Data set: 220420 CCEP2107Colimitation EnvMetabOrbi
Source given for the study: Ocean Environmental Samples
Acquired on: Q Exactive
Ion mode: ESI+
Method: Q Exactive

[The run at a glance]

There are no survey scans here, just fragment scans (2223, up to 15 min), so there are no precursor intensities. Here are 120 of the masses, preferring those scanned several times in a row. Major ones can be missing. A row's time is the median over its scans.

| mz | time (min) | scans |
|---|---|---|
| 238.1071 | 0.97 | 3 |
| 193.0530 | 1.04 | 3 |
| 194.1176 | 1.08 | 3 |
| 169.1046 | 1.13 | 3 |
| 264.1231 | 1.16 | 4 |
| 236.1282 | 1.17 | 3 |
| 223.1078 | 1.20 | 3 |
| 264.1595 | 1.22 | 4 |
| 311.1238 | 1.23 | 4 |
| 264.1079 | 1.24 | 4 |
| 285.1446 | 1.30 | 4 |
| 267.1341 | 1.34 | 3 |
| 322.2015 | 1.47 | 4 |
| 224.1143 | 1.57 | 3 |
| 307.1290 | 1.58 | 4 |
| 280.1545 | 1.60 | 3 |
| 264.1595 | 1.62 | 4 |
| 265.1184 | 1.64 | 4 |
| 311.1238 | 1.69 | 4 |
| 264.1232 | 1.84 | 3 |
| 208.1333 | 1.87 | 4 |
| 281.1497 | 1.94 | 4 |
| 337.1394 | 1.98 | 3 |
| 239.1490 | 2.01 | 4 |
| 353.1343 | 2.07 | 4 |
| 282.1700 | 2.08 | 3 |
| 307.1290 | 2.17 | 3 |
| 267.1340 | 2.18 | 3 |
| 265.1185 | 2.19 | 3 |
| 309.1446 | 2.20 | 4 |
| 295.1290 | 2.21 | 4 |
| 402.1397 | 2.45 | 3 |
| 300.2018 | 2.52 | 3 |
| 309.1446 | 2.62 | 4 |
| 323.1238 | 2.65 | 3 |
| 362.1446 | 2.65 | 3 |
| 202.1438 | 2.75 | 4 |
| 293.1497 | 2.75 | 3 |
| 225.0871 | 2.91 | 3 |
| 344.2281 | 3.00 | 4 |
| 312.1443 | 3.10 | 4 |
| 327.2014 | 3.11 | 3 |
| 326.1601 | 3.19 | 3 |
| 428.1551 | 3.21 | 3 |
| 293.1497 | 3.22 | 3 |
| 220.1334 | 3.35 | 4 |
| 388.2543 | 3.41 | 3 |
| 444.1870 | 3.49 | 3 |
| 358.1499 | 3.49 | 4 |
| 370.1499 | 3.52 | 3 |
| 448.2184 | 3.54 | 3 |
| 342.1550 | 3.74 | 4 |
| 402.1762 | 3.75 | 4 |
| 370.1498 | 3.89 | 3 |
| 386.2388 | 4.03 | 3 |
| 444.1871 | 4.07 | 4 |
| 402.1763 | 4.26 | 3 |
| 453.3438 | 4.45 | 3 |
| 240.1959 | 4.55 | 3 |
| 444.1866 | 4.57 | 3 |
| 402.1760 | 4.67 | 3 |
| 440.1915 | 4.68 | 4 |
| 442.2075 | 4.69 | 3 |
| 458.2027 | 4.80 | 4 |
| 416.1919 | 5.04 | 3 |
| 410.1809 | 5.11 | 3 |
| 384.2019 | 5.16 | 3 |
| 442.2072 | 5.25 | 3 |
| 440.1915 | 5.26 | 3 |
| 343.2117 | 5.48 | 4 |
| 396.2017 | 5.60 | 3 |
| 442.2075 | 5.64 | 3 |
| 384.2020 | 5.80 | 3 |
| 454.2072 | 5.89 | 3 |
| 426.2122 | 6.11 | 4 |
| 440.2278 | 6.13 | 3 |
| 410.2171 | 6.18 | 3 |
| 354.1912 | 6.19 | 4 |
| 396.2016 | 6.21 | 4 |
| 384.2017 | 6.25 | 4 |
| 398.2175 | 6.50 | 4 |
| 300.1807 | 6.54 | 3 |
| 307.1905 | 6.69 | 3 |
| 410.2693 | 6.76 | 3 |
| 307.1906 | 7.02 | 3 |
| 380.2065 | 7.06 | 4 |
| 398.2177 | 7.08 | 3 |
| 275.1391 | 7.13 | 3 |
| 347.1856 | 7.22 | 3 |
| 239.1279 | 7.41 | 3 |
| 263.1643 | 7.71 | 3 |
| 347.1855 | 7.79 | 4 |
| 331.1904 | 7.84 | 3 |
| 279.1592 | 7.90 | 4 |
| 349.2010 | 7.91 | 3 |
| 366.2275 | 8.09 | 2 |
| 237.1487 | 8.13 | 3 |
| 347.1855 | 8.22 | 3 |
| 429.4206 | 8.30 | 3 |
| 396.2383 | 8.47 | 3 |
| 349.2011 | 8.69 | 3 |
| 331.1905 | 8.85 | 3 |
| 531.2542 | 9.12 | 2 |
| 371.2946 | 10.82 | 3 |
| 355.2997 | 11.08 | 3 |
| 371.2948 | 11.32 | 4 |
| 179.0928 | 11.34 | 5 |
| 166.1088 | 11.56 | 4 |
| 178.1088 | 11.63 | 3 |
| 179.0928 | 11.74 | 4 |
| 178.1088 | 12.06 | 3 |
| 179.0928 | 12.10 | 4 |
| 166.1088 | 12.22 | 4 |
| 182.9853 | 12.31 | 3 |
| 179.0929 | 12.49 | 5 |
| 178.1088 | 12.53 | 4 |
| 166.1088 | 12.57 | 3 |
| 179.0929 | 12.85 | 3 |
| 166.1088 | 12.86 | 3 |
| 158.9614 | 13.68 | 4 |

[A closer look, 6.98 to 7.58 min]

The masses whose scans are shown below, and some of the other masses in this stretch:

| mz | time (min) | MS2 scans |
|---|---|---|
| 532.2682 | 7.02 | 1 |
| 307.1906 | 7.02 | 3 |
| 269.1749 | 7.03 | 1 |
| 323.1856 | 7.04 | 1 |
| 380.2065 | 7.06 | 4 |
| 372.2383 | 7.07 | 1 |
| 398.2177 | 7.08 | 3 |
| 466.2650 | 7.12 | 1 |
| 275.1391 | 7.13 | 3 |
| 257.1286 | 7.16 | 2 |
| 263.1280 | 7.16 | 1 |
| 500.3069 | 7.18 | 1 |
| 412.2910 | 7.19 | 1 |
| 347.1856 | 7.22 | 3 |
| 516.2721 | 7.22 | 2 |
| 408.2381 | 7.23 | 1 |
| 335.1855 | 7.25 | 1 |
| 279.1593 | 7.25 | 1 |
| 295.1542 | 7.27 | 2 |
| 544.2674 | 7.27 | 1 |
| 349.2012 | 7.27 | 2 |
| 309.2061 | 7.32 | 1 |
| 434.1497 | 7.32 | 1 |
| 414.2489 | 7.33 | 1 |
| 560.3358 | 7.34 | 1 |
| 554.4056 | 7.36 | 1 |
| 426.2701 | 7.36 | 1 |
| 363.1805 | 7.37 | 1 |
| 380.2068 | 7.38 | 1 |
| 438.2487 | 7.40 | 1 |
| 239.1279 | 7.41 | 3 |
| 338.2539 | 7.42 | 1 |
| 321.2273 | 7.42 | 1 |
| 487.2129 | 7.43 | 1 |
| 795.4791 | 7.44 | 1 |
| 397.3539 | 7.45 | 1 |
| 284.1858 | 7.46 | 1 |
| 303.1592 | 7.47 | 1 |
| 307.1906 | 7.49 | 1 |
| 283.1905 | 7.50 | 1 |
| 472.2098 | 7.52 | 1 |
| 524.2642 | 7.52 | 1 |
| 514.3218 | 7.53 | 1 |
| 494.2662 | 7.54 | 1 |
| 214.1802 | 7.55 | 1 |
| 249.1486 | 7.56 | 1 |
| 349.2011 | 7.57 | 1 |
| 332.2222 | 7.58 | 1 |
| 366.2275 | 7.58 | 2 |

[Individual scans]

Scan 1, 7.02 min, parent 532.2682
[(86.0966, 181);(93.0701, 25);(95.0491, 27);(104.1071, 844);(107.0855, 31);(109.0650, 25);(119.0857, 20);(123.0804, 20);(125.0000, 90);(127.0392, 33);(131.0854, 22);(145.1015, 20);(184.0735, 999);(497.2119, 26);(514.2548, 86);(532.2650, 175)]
Small ions: 104.1071 C5H14NO+, 86.0966 C5H12N+. Candidate ion formulas, none certain: C25H43NO9P+ 0.45; C32H38NO6+ 0.33.

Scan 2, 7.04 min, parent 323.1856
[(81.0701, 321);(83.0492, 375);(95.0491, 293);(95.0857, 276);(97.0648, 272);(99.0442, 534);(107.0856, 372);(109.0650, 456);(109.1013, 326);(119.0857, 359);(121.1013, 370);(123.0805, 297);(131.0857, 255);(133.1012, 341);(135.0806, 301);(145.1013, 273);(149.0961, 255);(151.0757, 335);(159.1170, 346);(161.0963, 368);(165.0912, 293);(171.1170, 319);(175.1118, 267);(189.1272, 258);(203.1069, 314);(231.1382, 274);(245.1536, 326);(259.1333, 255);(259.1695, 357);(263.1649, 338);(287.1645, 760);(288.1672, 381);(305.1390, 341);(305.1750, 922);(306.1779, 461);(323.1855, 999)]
Likely formula C18H26O5 ([M+H]+, ion C18H27O5+). Confidence 0.83.
Peak formulas, by exact mass:
81.0701: C6H9+
83.0492: C5H7O+
95.0491: C6H7O+
95.0857: C7H11+
97.0648: C6H9O+
99.0442: C5H7O2+
107.0856: C8H11+
109.0650: C7H9O+
109.1013: C8H13+
119.0857: C9H11+
121.1013: C9H13+
123.0805: C8H11O+
131.0857: C10H11+
133.1012: C10H13+
135.0806: C9H11O+
145.1013: C11H13+
149.0961: C10H13O+
151.0757: C9H11O2+
159.1170: C12H15+
161.0963: C11H13O+
165.0912: C10H13O2+
171.1170: C13H15+
175.1118: C12H15O+
189.1272: C13H17O+
203.1069: C13H15O2+
231.1382: C15H19O2+
245.1536: C16H21O2+
259.1333: C16H19O3+
259.1695: C17H23O2+
263.1649: C16H23O3+
287.1645: C18H23O3+
305.1750: C18H25O4+
323.1855: precursor
Possible structures for C18H26O5 [M+H]+ (probability):
C=CCCC1C(=O)OC2OC3(C)CCC4C(C)CCC1C24OO3: 11%
something else: 89%

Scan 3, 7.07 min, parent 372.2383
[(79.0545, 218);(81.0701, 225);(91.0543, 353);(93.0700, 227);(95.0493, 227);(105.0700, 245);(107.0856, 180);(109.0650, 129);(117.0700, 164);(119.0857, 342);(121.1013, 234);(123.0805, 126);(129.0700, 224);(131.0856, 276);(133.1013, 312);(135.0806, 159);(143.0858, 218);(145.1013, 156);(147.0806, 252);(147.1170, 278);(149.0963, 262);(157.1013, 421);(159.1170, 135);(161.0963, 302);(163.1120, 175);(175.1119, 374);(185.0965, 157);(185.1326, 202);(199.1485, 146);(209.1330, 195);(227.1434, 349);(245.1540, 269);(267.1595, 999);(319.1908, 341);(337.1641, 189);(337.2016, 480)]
The ion is C19H34NO6+. Confidence 0.98.
Peak formulas, by exact mass:
79.0545: C6H7+
81.0701: C6H9+
91.0543: C7H7+
93.0700: C7H9+
95.0493: C6H7O+
105.0700: C8H9+
107.0856: C8H11+
109.0650: C7H9O+
117.0700: C9H9+
119.0857: C9H11+
121.1013: C9H13+
123.0805: C8H11O+
129.0700: C10H9+
131.0856: C10H11+
133.1013: C10H13+
135.0806: C9H11O+
143.0858: C11H11+
145.1013: C11H13+
147.0806: C10H11O+
147.1170: C11H15+
149.0963: C10H13O+
157.1013: C12H13+
159.1170: C12H15+
161.0963: C11H13O+
163.1120: C11H15O+
175.1119: C12H15O+
185.0965: C13H13O+
185.1326: C14H17+
199.1485: C15H19+
209.1330: C16H17+
227.1434: C16H19O+
245.1540: C16H21O2+
267.1595: C15H23O4+
319.1908: C19H27O4+
337.2016: C19H29O5+

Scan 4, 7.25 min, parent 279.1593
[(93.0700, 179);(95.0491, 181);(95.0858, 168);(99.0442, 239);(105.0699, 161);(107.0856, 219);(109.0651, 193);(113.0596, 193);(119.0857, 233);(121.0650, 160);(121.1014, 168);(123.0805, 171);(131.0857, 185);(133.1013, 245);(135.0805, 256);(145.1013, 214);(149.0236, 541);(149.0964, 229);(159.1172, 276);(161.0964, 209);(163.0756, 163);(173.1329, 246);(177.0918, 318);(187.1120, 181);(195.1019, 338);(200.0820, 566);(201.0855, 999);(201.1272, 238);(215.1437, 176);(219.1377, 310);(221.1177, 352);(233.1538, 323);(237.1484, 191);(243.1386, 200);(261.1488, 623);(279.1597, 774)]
Likely formula C16H22O4 ([M+H]+, ion C16H23O4+). Confidence 0.85.
Peak formulas, by exact mass:
93.0700: C7H9+
95.0491: C6H7O+
95.0858: C7H11+
99.0442: C5H7O2+
105.0699: C8H9+
107.0856: C8H11+
109.0651: C7H9O+
113.0596: C6H9O2+
119.0857: C9H11+
121.0650: C8H9O+
121.1014: C9H13+
123.0805: C8H11O+
131.0857: C10H11+
133.1013: C10H13+
135.0805: C9H11O+
145.1013: C11H13+
149.0236: C8H5O3+
149.0964: C10H13O+
159.1172: C12H15+
161.0964: C11H13O+
163.0756: C10H11O2+
173.1329: C13H17+
177.0918: C11H13O2+
187.1120: C13H15O+
195.1019: C11H15O3+
201.1272: C14H17O+
215.1437: C15H19O+
219.1377: C14H19O2+
221.1177: C13H17O3+
233.1538: C15H21O2+
237.1484: C14H21O3+
243.1386: C16H19O2+
261.1488: C16H21O3+
279.1597: precursor

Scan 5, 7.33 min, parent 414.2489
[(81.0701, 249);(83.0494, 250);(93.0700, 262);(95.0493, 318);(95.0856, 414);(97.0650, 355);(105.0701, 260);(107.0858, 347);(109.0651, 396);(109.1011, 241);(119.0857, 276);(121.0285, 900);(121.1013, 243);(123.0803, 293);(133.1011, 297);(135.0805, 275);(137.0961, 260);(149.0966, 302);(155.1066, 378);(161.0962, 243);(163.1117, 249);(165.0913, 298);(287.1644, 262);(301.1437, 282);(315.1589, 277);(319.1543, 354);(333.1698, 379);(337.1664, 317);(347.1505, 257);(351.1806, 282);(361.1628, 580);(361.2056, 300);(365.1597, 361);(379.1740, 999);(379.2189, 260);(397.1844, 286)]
Likely formula C21H32O7 ([M+NH4]+, ion C21H36NO7+). Confidence 0.88.
Peak formulas, by exact mass:
81.0701: C6H9+
83.0494: C5H7O+
93.0700: C7H9+
95.0493: C6H7O+
95.0856: C7H11+
97.0650: C6H9O+
105.0701: C8H9+
107.0858: C8H11+
109.0651: C7H9O+
109.1011: C8H13+
119.0857: C9H11+
121.0285: C7H5O2+
121.1013: C9H13+
123.0803: C8H11O+
133.1011: C10H13+
135.0805: C9H11O+
137.0961: C9H13O+
149.0966: C10H13O+
155.1066: C9H15O2+
161.0962: C11H13O+
163.1117: C11H15O+
165.0913: C10H13O2+
287.1644: C18H23O3+
301.1437: C18H21O4+
315.1589: C19H23O4+
319.1543: C18H23O5+
333.1698: C19H25O5+
351.1806: C19H27O6+

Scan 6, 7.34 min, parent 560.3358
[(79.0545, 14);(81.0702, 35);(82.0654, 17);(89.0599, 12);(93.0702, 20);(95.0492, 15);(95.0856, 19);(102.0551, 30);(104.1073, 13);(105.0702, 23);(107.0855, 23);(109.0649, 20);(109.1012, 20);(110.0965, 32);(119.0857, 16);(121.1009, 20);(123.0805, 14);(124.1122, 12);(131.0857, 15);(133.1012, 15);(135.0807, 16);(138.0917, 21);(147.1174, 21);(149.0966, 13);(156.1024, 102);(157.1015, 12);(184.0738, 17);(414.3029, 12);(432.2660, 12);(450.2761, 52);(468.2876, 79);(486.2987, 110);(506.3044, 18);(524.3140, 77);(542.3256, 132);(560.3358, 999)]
Mass differences fit H2O to 542.3256, 2 H2O to 524.3140, 3 H2O to 506.3044. Candidate ion formulas, none certain: C28H51NO8P+ 0.84. The first would be C28H50NO8P as [M+H]+. Under C28H51NO8P+: assigned ions: 542.3256 C28H49NO7P+, 524.3140 C28H47NO6P+, 506.3044 C28H45NO5P+, 486.2987 C25H45NO6P+, 468.2876 C25H43NO5P+, 450.2761 C25H41NO4P+, 432.2660 C25H39NO3P+, 184.0738 C5H15NO4P+, 157.1015 C12H13+, 156.1024 C8H14NO2+, 149.0966 C10H13O+, 147.1174 C11H15+, 138.0917 C8H12NO+, 135.0807 C9H11O+, 133.1012 C10H13+, 131.0857 C10H11+, 124.1122 C8H14N+, 123.0805 C8H11O+, 121.1009 C9H13+, 119.0857 C9H11+, 110.0965 C7H12N+, 109.1012 C8H13+, 109.0649 C7H9O+, 107.0855 C8H11+, 105.0702 C8H9+, 104.1073 C5H14NO+, 102.0551 C4H8NO2+, 95.0856 C7H11+, 95.0492 C6H7O+, 93.0702 C7H9+, 82.0654 C5H8N+, 81.0702 C6H9+, 79.0545 C6H7+.

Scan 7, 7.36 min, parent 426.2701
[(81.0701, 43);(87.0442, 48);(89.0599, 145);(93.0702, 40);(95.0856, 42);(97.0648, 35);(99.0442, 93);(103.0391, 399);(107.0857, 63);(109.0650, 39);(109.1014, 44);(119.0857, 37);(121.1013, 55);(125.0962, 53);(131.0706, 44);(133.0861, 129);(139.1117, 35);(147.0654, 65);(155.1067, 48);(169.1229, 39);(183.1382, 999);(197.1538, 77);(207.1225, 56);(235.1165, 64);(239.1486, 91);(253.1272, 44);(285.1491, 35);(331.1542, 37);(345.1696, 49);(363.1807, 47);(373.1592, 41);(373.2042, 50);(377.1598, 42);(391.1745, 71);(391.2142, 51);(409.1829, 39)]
Likely formula C19H36O9 ([M+NH4]+, ion C19H40NO9+). Confidence 0.74.
Peak formulas, by exact mass:
81.0701: C6H9+
87.0442: C4H7O2+
89.0599: C4H9O2+
95.0856: C7H11+
99.0442: C5H7O2+
103.0391: C4H7O3+
107.0857: C8H11+
109.1014: C8H13+
121.1013: C9H13+
125.0962: C8H13O+
131.0706: C6H11O3+
133.0861: C6H13O3+
147.0654: C6H11O4+
155.1067: C9H15O2+
183.1382: C11H19O2+
197.1538: C12H21O2+
207.1225: C9H19O5+
239.1486: C10H23O6+

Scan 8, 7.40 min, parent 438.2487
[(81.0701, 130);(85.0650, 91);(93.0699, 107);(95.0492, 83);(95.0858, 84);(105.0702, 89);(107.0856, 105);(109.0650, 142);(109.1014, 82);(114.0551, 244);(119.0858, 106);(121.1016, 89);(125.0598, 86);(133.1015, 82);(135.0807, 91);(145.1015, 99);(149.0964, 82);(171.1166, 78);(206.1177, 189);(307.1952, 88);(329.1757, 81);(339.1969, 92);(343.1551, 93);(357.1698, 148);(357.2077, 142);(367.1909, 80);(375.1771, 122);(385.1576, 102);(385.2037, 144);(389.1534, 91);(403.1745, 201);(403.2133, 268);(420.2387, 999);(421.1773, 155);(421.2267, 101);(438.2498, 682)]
The ion is C23H36NO7+. Confidence 0.96.
Peak formulas, by exact mass:
81.0701: C6H9+
85.0650: C5H9O+
93.0699: C7H9+
95.0492: C6H7O+
95.0858: C7H11+
105.0702: C8H9+
107.0856: C8H11+
109.0650: C7H9O+
109.1014: C8H13+
119.0858: C9H11+
121.1016: C9H13+
125.0598: C7H9O2+
133.1015: C10H13+
135.0807: C9H11O+
145.1015: C11H13+
149.0964: C10H13O+
171.1166: C13H15+
206.1177: C12H16NO2+
329.1757: C20H25O4+
343.1551: C20H23O5+
357.1698: C21H25O5+
367.1909: C23H27O4+
420.2387: C23H34NO6+
438.2498: precursor

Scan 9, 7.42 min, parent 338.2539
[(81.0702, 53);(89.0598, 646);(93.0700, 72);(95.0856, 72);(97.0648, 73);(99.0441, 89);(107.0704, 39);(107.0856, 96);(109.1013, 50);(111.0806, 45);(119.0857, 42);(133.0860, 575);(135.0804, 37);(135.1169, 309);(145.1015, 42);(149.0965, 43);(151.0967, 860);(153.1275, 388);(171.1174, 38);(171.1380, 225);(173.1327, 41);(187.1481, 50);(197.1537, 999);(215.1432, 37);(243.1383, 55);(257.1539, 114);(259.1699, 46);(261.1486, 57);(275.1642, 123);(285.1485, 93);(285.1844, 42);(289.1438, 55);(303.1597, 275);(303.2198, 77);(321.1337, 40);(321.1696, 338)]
Tentative composition C16H36NO6+. Confidence 0.56.
Peak formulas, by exact mass:
81.0702: C6H9+
89.0598: C4H9O2+
93.0700: C7H9+
95.0856: C7H11+
97.0648: C6H9O+
99.0441: C5H7O2+
107.0856: C8H11+
109.1013: C8H13+
111.0806: C7H11O+
119.0857: C9H11+
133.0860: C6H13O3+
135.1169: C10H15+
145.1015: C11H13+
149.0965: C10H13O+
151.0967: C6H15O4+
153.1275: C10H17O+
171.1380: C10H19O2+
173.1327: C13H17+

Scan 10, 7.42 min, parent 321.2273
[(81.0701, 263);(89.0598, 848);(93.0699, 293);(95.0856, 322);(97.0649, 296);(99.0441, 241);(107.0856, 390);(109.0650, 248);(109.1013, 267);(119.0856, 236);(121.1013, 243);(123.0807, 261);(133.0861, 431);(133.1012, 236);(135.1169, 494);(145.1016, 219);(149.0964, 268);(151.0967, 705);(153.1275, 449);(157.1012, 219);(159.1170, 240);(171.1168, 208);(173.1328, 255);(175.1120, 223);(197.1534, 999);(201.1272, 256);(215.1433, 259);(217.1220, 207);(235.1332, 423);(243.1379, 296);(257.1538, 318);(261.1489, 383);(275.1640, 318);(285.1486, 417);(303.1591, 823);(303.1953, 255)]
Likely formula C16H32O6 ([M+H]+, ion C16H33O6+). Confidence 0.99.
Peak formulas, by exact mass:
81.0701: C6H9+
89.0598: C4H9O2+
93.0699: C7H9+
95.0856: C7H11+
97.0649: C6H9O+
99.0441: C5H7O2+
107.0856: C8H11+
109.0650: C7H9O+
109.1013: C8H13+
119.0856: C9H11+
121.1013: C9H13+
123.0807: C8H11O+
133.0861: C6H13O3+
133.1012: C10H13+
135.1169: C10H15+
145.1016: C11H13+
149.0964: C10H13O+
151.0967: C6H15O4+
153.1275: C10H17O+
157.1012: C12H13+
159.1170: C12H15+
171.1168: C13H15+
173.1328: C13H17+
175.1120: C12H15O+

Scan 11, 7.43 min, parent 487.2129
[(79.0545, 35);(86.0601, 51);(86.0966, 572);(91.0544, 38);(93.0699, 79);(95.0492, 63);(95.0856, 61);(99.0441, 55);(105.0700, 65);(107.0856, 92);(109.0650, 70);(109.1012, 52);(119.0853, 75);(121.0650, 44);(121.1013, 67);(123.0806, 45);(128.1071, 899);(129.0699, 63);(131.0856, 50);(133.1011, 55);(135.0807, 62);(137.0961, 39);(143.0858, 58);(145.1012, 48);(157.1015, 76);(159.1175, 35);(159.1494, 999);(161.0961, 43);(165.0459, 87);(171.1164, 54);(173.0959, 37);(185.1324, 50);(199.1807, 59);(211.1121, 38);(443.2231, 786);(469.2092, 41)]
Mass differences fit CO2 to 443.2231. Small ions: 159.1494 C8H19N2O+, 157.1015 C12H13+, 143.0858 C11H11+, 135.0807 C9H11O+, 133.1011 C10H13+, 131.0856 C10H11+, 129.0699 C10H9+, 128.1071 C7H14NO+, 121.1013 C9H13+, 119.0853 C9H11+, 109.1012 C8H13+, 109.0650 C7H9O+, 107.0856 C8H11+, 105.0700 C8H9+, 99.0441 C5H7O2+, 95.0856 C7H11+, 95.0492 C6H7O+, 93.0699 C7H9+, 86.0966 C5H12N+, 86.0601 C4H8NO+. Candidate ion formulas, none certain: C31H27N4O2+ 0.15; C18H35N2O13+ 0.11.

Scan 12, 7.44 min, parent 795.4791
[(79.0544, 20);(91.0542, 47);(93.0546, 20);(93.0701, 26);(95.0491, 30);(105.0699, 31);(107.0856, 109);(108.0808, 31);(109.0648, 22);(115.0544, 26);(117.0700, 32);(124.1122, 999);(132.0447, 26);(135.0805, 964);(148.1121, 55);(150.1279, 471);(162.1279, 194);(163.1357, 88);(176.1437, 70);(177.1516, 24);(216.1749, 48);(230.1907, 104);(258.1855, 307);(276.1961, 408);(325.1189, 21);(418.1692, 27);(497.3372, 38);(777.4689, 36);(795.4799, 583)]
Small ions: 162.1279 C11H16N+, 150.1279 C10H16N+, 148.1121 C10H14N+, 135.0805 C9H11O+, 124.1122 C8H14N+, 107.0856 C8H11+.

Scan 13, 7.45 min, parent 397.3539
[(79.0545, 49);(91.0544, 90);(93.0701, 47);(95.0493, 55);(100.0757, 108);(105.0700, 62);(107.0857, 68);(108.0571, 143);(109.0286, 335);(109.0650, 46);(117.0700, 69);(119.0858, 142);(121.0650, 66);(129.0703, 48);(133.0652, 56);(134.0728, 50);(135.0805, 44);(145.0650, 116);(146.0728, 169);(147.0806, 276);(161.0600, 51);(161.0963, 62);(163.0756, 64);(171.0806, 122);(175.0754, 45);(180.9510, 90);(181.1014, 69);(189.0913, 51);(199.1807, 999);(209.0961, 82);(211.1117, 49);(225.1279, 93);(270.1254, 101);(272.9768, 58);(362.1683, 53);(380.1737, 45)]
The ion at 199.1807 would be the monomer if this is a proton-bound dimer. Small ions: 121.0650 C8H9O+, 119.0858 C9H11+, 117.0700 C9H9+, 109.0286 C6H5O2+, 107.0857 C8H11+, 105.0700 C8H9+, 100.0757 C5H10NO+, 95.0493 C6H7O+, 91.0544 C7H7+. Candidate ion formulas, none certain: C22H45N4O2+ 0.27.

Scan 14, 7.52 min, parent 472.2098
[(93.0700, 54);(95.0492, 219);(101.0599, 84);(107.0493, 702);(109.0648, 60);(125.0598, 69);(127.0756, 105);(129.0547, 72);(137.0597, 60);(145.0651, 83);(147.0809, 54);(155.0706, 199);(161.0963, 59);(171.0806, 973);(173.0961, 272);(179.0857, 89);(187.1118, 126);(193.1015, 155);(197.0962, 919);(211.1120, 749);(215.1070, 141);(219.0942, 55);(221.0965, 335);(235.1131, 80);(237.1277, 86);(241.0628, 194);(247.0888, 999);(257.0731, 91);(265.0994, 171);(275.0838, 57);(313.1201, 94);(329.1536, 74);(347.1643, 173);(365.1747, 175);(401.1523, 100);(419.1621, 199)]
Tentative composition C23H35ClNO7+. Confidence 0.65.
Peak formulas, by exact mass:
93.0700: C7H9+
95.0492: C6H7O+
101.0599: C5H9O2+
107.0493: C7H7O+
109.0648: C7H9O+
125.0598: C7H9O2+
127.0756: C7H11O2+
129.0547: C6H9O3+
137.0597: C8H9O2+
145.0651: C10H9O+
147.0809: C10H11O+
155.0706: C8H11O3+
161.0963: C11H13O+
171.0806: C12H11O+
173.0961: C12H13O+
179.0857: C14H11+
187.1118: C13H15O+
193.1015: C15H13+
197.0962: C14H13O+
211.1120: C15H15O+
215.1070: C14H15O2+
219.0942: C14H16Cl+
221.0965: C16H13O+
237.1277: C17H17O+
241.0628: C12H14ClO3+
247.0888: C15H16ClO+
257.0731: C16H14ClO+
265.0994: C15H18ClO2+
313.1201: C16H22ClO4+
347.1643: C20H26ClNO2+•
365.1747: C20H28ClNO3+•
401.1523: C23H26ClO4+
419.1621: C23H28ClO5+

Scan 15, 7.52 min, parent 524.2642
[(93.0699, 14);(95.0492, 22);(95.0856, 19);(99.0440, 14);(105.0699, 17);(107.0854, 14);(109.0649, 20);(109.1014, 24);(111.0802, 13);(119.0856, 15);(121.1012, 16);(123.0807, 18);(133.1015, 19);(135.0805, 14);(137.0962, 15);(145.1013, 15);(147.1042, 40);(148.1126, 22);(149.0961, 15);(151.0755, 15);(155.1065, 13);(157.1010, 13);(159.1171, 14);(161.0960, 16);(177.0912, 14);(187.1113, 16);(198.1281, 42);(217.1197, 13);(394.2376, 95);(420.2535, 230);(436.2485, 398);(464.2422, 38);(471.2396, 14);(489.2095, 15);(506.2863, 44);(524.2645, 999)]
Tentative composition C30H38NO7+. Confidence 0.69.
Peak formulas, by exact mass:
95.0492: C6H7O+
95.0856: C7H11+
105.0699: C8H9+
109.0649: C7H9O+
109.1014: C8H13+
121.1012: C9H13+
123.0807: C8H11O+
133.1015: C10H13+
147.1042: C10H13N+•
148.1126: C10H14N+
161.0960: C11H13O+
198.1281: C14H16N+
394.2376: C25H32NO3+
420.2535: C27H34NO3+
436.2485: C27H34NO4+
464.2422: C28H34NO5+
524.2645: precursor

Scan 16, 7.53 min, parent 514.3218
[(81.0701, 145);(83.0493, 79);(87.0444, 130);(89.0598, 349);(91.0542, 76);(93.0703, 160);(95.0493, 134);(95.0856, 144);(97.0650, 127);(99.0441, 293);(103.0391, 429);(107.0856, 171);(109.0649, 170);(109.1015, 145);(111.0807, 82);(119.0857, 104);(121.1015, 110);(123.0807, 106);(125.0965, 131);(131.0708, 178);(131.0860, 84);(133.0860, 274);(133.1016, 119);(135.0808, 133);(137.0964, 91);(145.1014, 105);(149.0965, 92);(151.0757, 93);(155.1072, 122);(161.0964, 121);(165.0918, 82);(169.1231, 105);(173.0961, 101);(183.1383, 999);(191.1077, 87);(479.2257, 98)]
Likely formula C23H44O11 ([M+NH4]+, ion C23H48NO11+). This scan alone may not settle the call. Confidence 0.88.
Peak formulas, by exact mass:
81.0701: C6H9+
83.0493: C5H7O+
87.0444: C4H7O2+
89.0598: C4H9O2+
91.0542: C7H7+
93.0703: C7H9+
95.0493: C6H7O+
95.0856: C7H11+
97.0650: C6H9O+
99.0441: C5H7O2+
103.0391: C4H7O3+
107.0856: C8H11+
109.0649: C7H9O+
109.1015: C8H13+
111.0807: C7H11O+
119.0857: C9H11+
121.1015: C9H13+
123.0807: C8H11O+
125.0965: C8H13O+
131.0708: C6H11O3+
131.0860: C10H11+
133.0860: C6H13O3+
133.1016: C10H13+
135.0808: C9H11O+
137.0964: C9H13O+
145.1014: C11H13+
149.0965: C10H13O+
151.0757: C9H11O2+
155.1072: C9H15O2+
161.0964: C11H13O+
165.0918: C10H13O2+
169.1231: C10H17O2+
173.0961: C12H13O+
183.1383: C11H19O2+
191.1077: C12H15O2+

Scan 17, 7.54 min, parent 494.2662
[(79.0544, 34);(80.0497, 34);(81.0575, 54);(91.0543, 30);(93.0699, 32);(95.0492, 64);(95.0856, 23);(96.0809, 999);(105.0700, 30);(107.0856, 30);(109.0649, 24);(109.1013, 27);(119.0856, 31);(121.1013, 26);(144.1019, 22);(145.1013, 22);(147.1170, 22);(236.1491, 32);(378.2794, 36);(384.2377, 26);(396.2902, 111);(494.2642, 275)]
Mass differences fit H3PO4 to 396.2902. Candidate ion formulas, none certain: C26H41NO6P+ 0.71. The first would be C26H40NO6P as [M+H]+. Under C26H41NO6P+: peaks explained: 396.2902 C26H38NO2+, 96.0809 C6H10N+, 95.0492 C6H7O+.

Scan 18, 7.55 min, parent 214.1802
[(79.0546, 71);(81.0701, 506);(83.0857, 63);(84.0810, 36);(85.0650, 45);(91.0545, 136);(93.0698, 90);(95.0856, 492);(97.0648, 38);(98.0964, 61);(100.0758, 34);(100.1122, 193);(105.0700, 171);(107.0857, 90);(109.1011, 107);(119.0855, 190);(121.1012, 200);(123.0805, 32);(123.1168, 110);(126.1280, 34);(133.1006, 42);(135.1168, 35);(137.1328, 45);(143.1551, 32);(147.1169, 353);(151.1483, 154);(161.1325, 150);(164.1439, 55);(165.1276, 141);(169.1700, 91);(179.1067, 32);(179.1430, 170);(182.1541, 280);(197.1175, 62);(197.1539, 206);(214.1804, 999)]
The ion is C12H24NO2+. Confidence 1.00.
Peak formulas, by exact mass:
79.0546: C6H7+
81.0701: C6H9+
83.0857: C6H11+
84.0810: C5H10N+
85.0650: C5H9O+
91.0545: C7H7+
93.0698: C7H9+
95.0856: C7H11+
97.0648: C6H9O+
98.0964: C6H12N+
100.0758: C5H10NO+
100.1122: C6H14N+
105.0700: C8H9+
107.0857: C8H11+
109.1011: C8H13+
119.0855: C9H11+
121.1012: C9H13+
123.1168: C9H15+
126.1280: C8H16N+
133.1006: C10H13+
135.1168: C10H15+
137.1328: C10H17+
147.1169: C11H15+
151.1483: C11H19+
161.1325: C12H17+
164.1439: C11H18N+
165.1276: C11H17O+
179.1430: C12H19O+
182.1541: C11H20NO+
197.1539: C12H21O2+
214.1804: precursor

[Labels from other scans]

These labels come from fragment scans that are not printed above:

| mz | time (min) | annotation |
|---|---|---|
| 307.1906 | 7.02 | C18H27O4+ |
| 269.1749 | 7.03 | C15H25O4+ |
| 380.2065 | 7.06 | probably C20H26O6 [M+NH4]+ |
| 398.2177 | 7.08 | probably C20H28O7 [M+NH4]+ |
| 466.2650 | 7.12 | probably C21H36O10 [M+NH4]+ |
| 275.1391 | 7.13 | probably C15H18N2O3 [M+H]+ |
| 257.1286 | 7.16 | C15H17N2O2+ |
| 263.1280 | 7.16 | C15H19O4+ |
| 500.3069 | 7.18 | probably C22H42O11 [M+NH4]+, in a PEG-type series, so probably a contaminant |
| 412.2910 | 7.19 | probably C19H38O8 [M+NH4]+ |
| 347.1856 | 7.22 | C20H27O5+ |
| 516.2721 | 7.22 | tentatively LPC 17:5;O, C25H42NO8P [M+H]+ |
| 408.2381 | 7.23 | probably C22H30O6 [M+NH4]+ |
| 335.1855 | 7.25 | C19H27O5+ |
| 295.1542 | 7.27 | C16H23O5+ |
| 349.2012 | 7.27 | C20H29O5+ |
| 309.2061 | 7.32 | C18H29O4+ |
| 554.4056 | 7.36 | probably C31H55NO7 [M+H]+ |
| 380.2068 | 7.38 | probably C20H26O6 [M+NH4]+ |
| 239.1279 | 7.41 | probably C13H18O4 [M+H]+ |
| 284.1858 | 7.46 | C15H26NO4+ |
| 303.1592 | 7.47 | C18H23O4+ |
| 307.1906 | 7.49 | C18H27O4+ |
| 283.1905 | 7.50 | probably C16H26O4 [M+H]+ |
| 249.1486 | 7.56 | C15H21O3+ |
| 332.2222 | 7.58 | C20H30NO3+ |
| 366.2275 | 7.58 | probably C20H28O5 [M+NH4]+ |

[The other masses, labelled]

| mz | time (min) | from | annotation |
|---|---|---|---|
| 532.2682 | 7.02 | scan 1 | unknown |
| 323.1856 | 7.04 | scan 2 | probably C18H26O5 [M+H]+ |
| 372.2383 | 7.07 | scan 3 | C19H34NO6+ |
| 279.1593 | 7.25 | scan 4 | probably C16H22O4 [M+H]+ |
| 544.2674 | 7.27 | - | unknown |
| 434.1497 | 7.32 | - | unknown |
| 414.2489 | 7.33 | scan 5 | probably C21H32O7 [M+NH4]+ |
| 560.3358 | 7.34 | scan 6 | unknown |
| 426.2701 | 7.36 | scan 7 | probably C19H36O9 [M+NH4]+ |
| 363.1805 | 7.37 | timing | probably [M+H]+ of the molecule that gives 380.2068 (C20H26O6) |
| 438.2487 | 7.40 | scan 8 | C23H36NO7+ |
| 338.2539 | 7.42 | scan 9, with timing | probably [M+NH4]+ of the molecule that gives 321.2273 (C16H32O6) |
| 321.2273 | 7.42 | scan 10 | probably C16H32O6 [M+H]+ |
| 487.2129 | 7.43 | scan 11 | unknown |
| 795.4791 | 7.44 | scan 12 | unknown |
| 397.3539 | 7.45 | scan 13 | unknown |
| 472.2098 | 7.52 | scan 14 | tentatively C23H35ClNO7+ |
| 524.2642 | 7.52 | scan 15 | tentatively C30H38NO7+ |
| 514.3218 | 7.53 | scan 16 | probably C23H44O11 [M+NH4]+ |
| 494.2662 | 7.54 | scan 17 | unknown |
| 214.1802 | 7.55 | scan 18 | C12H24NO2+ |
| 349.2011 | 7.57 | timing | probably [M+H]+ of the molecule that gives 366.2275 (C20H28O5) |

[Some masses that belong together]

- At 7.38 min, 2 masses probably come from one molecule, C20H26O6: 380.2068 [M+NH4]+ and 363.1805 [M+H]+.
- At 7.42 min, 2 masses probably come from one molecule, C16H32O6: 321.2273 [M+H]+ and 338.2539 [M+NH4]+.
- At 7.58 min, 2 masses probably come from one molecule, C20H28O5: 366.2275 [M+NH4]+ and 349.2011 [M+H]+.